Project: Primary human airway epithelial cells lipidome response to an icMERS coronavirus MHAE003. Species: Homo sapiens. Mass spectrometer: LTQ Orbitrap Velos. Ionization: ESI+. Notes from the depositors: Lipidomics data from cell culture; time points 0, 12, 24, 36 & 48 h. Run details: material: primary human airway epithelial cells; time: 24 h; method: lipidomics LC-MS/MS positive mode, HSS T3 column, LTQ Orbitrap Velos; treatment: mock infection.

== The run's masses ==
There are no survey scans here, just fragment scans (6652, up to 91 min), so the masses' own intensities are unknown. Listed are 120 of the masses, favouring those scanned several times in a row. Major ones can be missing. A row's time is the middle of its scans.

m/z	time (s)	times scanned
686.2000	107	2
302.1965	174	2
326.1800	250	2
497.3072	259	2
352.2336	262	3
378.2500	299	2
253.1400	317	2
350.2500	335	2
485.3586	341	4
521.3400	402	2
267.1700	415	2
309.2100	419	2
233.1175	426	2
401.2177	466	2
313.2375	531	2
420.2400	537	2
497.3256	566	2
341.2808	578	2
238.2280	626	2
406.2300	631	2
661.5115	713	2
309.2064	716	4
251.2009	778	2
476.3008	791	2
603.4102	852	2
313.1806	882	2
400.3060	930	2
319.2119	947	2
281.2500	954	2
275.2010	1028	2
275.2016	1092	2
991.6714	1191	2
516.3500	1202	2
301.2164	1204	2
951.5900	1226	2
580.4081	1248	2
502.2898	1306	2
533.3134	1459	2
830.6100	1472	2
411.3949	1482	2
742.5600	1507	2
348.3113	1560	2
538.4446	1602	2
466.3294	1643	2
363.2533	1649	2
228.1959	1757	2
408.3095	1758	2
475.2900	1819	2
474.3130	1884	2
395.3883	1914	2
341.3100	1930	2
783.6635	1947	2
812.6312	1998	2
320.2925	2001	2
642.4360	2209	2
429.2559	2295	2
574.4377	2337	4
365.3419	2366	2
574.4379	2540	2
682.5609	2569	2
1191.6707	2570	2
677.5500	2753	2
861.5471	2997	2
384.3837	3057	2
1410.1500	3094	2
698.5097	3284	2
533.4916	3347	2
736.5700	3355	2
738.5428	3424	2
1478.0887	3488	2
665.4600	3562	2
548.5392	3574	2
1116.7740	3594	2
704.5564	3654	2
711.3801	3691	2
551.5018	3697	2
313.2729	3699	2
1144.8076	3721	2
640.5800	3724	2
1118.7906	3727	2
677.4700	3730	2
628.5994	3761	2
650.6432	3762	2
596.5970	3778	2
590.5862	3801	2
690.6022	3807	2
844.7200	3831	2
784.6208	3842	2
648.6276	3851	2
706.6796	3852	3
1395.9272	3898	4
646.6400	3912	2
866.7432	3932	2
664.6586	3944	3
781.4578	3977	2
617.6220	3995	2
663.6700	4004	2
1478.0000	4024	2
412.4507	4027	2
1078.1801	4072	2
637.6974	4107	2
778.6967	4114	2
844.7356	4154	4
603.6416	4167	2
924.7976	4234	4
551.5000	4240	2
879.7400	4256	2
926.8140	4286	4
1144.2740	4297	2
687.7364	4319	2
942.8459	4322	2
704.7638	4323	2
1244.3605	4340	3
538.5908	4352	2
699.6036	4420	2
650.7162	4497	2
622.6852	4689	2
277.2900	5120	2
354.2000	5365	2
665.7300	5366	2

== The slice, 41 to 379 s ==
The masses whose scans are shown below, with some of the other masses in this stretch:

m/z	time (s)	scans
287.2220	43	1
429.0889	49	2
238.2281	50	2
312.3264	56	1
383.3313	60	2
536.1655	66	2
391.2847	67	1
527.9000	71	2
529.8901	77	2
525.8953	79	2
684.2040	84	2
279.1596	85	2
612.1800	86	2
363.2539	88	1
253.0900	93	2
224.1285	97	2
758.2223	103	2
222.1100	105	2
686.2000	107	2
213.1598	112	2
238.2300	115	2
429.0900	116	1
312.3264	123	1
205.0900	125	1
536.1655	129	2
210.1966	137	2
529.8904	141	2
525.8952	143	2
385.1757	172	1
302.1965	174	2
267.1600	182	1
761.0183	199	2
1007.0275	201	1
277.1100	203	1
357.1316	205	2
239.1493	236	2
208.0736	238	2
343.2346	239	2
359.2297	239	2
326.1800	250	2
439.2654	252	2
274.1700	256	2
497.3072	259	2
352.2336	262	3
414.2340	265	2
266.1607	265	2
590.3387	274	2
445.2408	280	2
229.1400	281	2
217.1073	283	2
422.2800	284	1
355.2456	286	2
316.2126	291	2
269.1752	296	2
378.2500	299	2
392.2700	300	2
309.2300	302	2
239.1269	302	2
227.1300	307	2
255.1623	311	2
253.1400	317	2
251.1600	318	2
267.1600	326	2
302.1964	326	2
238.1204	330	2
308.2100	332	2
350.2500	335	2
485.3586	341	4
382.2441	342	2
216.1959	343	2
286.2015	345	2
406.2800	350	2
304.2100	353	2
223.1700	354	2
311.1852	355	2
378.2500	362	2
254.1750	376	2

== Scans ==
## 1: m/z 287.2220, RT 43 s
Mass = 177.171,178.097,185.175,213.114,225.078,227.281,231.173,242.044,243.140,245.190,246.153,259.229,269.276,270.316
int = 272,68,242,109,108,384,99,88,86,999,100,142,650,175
Neutral losses: CO to 259.229.

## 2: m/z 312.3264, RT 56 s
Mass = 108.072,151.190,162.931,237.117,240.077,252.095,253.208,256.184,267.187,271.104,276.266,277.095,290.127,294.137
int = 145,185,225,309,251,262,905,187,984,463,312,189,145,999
Best ion formula, uncertain: C20H42NO+. This scan alone may not settle the call. Some main peaks are unassigned, so the spectrum may be mixed.

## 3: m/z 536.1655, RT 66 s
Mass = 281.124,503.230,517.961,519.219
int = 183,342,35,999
Likely siloxane background ion. This scan alone may not settle the call. Confidence 0.93.

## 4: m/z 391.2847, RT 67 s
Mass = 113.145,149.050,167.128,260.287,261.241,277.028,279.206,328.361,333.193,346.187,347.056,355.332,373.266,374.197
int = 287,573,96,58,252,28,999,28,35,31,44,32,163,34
Best ion formula, uncertain: C24H39O4+. Some main peaks are unassigned, so the spectrum may be mixed.

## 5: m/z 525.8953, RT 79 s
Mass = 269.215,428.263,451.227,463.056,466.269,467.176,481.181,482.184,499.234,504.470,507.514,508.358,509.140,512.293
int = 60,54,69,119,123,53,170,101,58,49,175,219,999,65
Likely inorganic or metal-containing ion. This scan alone may not settle the call. Confidence 0.78.

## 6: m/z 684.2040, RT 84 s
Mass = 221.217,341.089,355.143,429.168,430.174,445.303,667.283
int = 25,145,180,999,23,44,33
Likely siloxane background ion. This scan alone may not settle the call. Confidence 0.93.

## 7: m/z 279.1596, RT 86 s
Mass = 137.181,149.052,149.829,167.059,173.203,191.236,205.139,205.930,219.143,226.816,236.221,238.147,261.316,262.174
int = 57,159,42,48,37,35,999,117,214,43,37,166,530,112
Best ion formula, uncertain: C16H23O4+. This scan alone may not settle the call. Some main peaks are unassigned, so the spectrum may be mixed.

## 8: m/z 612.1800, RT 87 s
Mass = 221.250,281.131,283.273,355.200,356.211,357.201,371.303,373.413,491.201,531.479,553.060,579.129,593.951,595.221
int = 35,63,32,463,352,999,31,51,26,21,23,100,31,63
Likely siloxane background ion. This scan alone may not settle the call. Confidence 0.80.

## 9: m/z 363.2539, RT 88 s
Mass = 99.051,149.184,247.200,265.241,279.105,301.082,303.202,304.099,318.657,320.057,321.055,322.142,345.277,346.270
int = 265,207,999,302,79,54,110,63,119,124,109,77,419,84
Best ion formula, uncertain: C22H35O4+. This scan alone may not settle the call. Some main peaks are unassigned, so the spectrum may be mixed.

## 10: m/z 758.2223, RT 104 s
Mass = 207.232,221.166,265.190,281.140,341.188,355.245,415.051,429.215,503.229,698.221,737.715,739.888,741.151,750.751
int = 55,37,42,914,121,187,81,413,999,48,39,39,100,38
Likely siloxane background ion. This scan alone may not settle the call. Confidence 0.93.

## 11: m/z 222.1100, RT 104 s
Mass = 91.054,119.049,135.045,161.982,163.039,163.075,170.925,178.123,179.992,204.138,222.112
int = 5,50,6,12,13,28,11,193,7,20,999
Ion C12H16NO3+, likely [M+H]+ of C12H15NO3; structure open. Confidence 0.87.
Peak assignments:
  119.049 C8H7O+
  163.039 C9H7O3+ (loss of C3H9N)
  163.075 C10H11O2+ (loss of C2H5NO)
  178.123 C11H16NO+ (loss of CO2)
  222.112 C12H16NO3+ precursor

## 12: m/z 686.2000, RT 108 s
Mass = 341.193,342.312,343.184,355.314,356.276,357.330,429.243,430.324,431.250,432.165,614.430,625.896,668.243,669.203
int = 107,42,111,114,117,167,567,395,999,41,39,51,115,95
Likely siloxane background ion. This scan alone may not settle the call. Confidence 0.93.

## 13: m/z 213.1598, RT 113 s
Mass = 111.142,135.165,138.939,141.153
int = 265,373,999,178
Best ion formula, uncertain: C11H21N2O2+. Some main peaks are unassigned, so the spectrum may be mixed.

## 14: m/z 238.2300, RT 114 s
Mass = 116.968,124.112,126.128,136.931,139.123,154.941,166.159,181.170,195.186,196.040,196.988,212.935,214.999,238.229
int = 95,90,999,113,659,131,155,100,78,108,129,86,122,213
Not annotated.

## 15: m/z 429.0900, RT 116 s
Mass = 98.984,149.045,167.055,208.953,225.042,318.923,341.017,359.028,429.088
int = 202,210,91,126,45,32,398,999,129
Likely siloxane background ion. Confidence 0.95.

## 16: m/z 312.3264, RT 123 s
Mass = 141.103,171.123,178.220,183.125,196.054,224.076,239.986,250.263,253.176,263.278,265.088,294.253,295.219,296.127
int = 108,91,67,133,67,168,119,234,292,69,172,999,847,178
Best ion formula, uncertain: C20H42NO+. This scan alone may not settle the call.

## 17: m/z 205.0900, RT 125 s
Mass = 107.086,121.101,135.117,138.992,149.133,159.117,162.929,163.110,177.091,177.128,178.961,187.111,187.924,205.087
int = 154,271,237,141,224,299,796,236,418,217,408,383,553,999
By mass alone: 159.117 C12H15+.

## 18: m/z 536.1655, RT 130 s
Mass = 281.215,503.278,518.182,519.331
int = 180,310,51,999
Likely siloxane background ion. This scan alone may not settle the call. Confidence 0.93.

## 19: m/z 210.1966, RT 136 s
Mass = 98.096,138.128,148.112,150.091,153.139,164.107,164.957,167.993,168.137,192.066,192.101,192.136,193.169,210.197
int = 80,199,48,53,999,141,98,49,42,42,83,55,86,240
Best ion formula, uncertain: C12H24N3+. This scan alone may not settle the call. Confidence 0.71.
Peak assignments:
  98.096 C6H12N+
  138.128 C9H16N+ (loss of C3H8N2)
  153.139 C9H17N2+ (loss of C3H7N)
  193.169 C12H21N2+ (loss of NH3)
  210.197 C12H24N3+ precursor

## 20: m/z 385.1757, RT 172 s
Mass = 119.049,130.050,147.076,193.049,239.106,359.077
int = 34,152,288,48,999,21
Tentative formulas, best first: C21H25N2O5+ 0.60. Top candidate: [M+H]+ of C21H24N2O5. Assuming C21H25N2O5+: assigned ions: 239.106 C16H15O2+, 193.049 C10H9O4+, 147.076 C5H11N2O3+, 130.050 C5H8NO3+.

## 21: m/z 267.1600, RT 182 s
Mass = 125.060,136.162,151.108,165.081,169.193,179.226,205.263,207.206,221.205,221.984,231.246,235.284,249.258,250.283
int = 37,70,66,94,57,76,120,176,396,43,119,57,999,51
Best ion formula, uncertain: C15H23O4+. This scan alone may not settle the call. Some main peaks are unassigned, so the spectrum may be mixed.

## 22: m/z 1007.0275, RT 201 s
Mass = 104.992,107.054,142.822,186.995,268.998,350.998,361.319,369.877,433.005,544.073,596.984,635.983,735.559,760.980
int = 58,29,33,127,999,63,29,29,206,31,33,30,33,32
Probably not a sample metabolite as such: salt cluster ion, C24H36O24Na13+. Confidence 0.54.

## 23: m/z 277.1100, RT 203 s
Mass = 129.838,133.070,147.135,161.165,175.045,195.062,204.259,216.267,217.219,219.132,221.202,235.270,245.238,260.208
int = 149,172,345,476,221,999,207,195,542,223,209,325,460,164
No confident match or formula.

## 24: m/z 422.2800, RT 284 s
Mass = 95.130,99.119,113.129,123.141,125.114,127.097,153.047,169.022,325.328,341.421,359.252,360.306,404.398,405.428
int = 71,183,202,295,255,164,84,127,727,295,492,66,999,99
Best ion formula, uncertain: C26H36N3O2+. Some main peaks are unassigned, so the spectrum may be mixed.

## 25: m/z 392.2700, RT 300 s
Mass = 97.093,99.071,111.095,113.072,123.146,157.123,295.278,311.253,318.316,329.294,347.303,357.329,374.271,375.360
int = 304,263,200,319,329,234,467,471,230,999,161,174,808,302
By mass alone: 157.123 C9H17O2+, 113.072 C5H9N2O+.

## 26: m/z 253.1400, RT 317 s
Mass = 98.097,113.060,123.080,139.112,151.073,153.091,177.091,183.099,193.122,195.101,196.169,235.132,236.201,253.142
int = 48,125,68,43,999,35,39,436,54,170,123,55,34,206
Ion C12H22NaO4+, likely [M+Na]+ of C12H22O4; structure open. Confidence 0.76.
Peak assignments:
  113.060 C6H9O2+
  123.080 C8H11O+
  139.112 C9H15O+
  151.073 C7H12NaO2+
  183.099 C8H16NaO3+ (loss of C4H6O)
  193.122 C12H17O2+
  235.132 C12H20NaO3+ (loss of H2O)
  253.142 C12H22NaO4+ precursor

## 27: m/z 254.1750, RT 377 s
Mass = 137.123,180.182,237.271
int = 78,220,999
Best ion formula, uncertain: C14H24NO3+. Some main peaks are unassigned, so the spectrum may be mixed.

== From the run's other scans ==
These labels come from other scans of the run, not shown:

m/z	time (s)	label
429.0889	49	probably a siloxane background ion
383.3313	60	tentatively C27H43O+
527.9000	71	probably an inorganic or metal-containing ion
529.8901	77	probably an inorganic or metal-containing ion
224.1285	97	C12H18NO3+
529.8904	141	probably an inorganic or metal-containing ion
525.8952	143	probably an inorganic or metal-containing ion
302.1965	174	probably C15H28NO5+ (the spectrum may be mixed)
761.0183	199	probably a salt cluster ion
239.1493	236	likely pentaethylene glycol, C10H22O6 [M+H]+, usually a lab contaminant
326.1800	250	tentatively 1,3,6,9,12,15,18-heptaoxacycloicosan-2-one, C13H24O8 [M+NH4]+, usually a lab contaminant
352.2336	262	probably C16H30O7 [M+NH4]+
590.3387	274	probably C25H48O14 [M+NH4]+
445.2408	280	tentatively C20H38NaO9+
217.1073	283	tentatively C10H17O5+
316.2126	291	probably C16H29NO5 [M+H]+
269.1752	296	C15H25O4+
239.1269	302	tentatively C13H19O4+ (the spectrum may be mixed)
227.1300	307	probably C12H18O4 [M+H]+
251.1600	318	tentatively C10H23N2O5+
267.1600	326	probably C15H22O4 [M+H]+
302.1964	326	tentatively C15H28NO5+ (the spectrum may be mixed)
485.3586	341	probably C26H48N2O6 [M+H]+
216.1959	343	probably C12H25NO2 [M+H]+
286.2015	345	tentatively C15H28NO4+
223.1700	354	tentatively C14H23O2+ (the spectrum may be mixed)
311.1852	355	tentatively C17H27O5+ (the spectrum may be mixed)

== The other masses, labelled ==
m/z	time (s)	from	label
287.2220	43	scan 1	unknown
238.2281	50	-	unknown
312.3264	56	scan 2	tentatively C20H42NO+ (the spectrum may be mixed)
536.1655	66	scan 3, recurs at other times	probably a siloxane background ion (perhaps background, or a peak's tail)
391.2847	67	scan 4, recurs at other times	tentatively C24H39O4+ (the spectrum may be mixed) (perhaps background, or a peak's tail)
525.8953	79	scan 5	probably an inorganic or metal-containing ion
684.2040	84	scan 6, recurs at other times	probably a siloxane background ion (perhaps background, or a peak's tail)
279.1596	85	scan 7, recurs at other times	tentatively C16H23O4+ (the spectrum may be mixed) (perhaps background, or a peak's tail)
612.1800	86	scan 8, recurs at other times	probably a siloxane background ion (perhaps background, or a peak's tail)
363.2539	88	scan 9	tentatively C22H35O4+ (the spectrum may be mixed)
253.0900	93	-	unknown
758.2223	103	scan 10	probably a siloxane background ion
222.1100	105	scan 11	probably C12H15NO3 [M+H]+
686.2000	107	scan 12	probably a siloxane background ion
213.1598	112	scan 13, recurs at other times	tentatively C11H21N2O2+ (the spectrum may be mixed) (perhaps background, or a peak's tail)
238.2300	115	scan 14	unknown
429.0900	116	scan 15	probably a siloxane background ion
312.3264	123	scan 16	tentatively C20H42NO+
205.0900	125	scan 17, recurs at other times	unknown (perhaps background, or a peak's tail)
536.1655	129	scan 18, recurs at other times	probably a siloxane background ion (perhaps background, or a peak's tail)
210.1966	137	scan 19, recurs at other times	tentatively C12H24N3+ (perhaps background, or a peak's tail)
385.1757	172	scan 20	unknown
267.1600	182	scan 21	tentatively C15H23O4+ (the spectrum may be mixed)
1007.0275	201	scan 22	probably a salt cluster ion
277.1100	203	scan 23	unknown
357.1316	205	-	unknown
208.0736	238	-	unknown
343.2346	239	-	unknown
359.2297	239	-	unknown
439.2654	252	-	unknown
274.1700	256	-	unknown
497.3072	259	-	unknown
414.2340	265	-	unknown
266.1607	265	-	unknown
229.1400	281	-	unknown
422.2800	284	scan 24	tentatively C26H36N3O2+ (the spectrum may be mixed)
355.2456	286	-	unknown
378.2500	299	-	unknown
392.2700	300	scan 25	unknown
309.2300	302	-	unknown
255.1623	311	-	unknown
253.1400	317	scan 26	probably C12H22O4 [M+Na]+
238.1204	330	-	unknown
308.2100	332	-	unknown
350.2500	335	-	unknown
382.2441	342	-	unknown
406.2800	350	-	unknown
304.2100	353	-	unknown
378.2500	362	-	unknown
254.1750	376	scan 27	tentatively C14H24NO3+ (the spectrum may be mixed)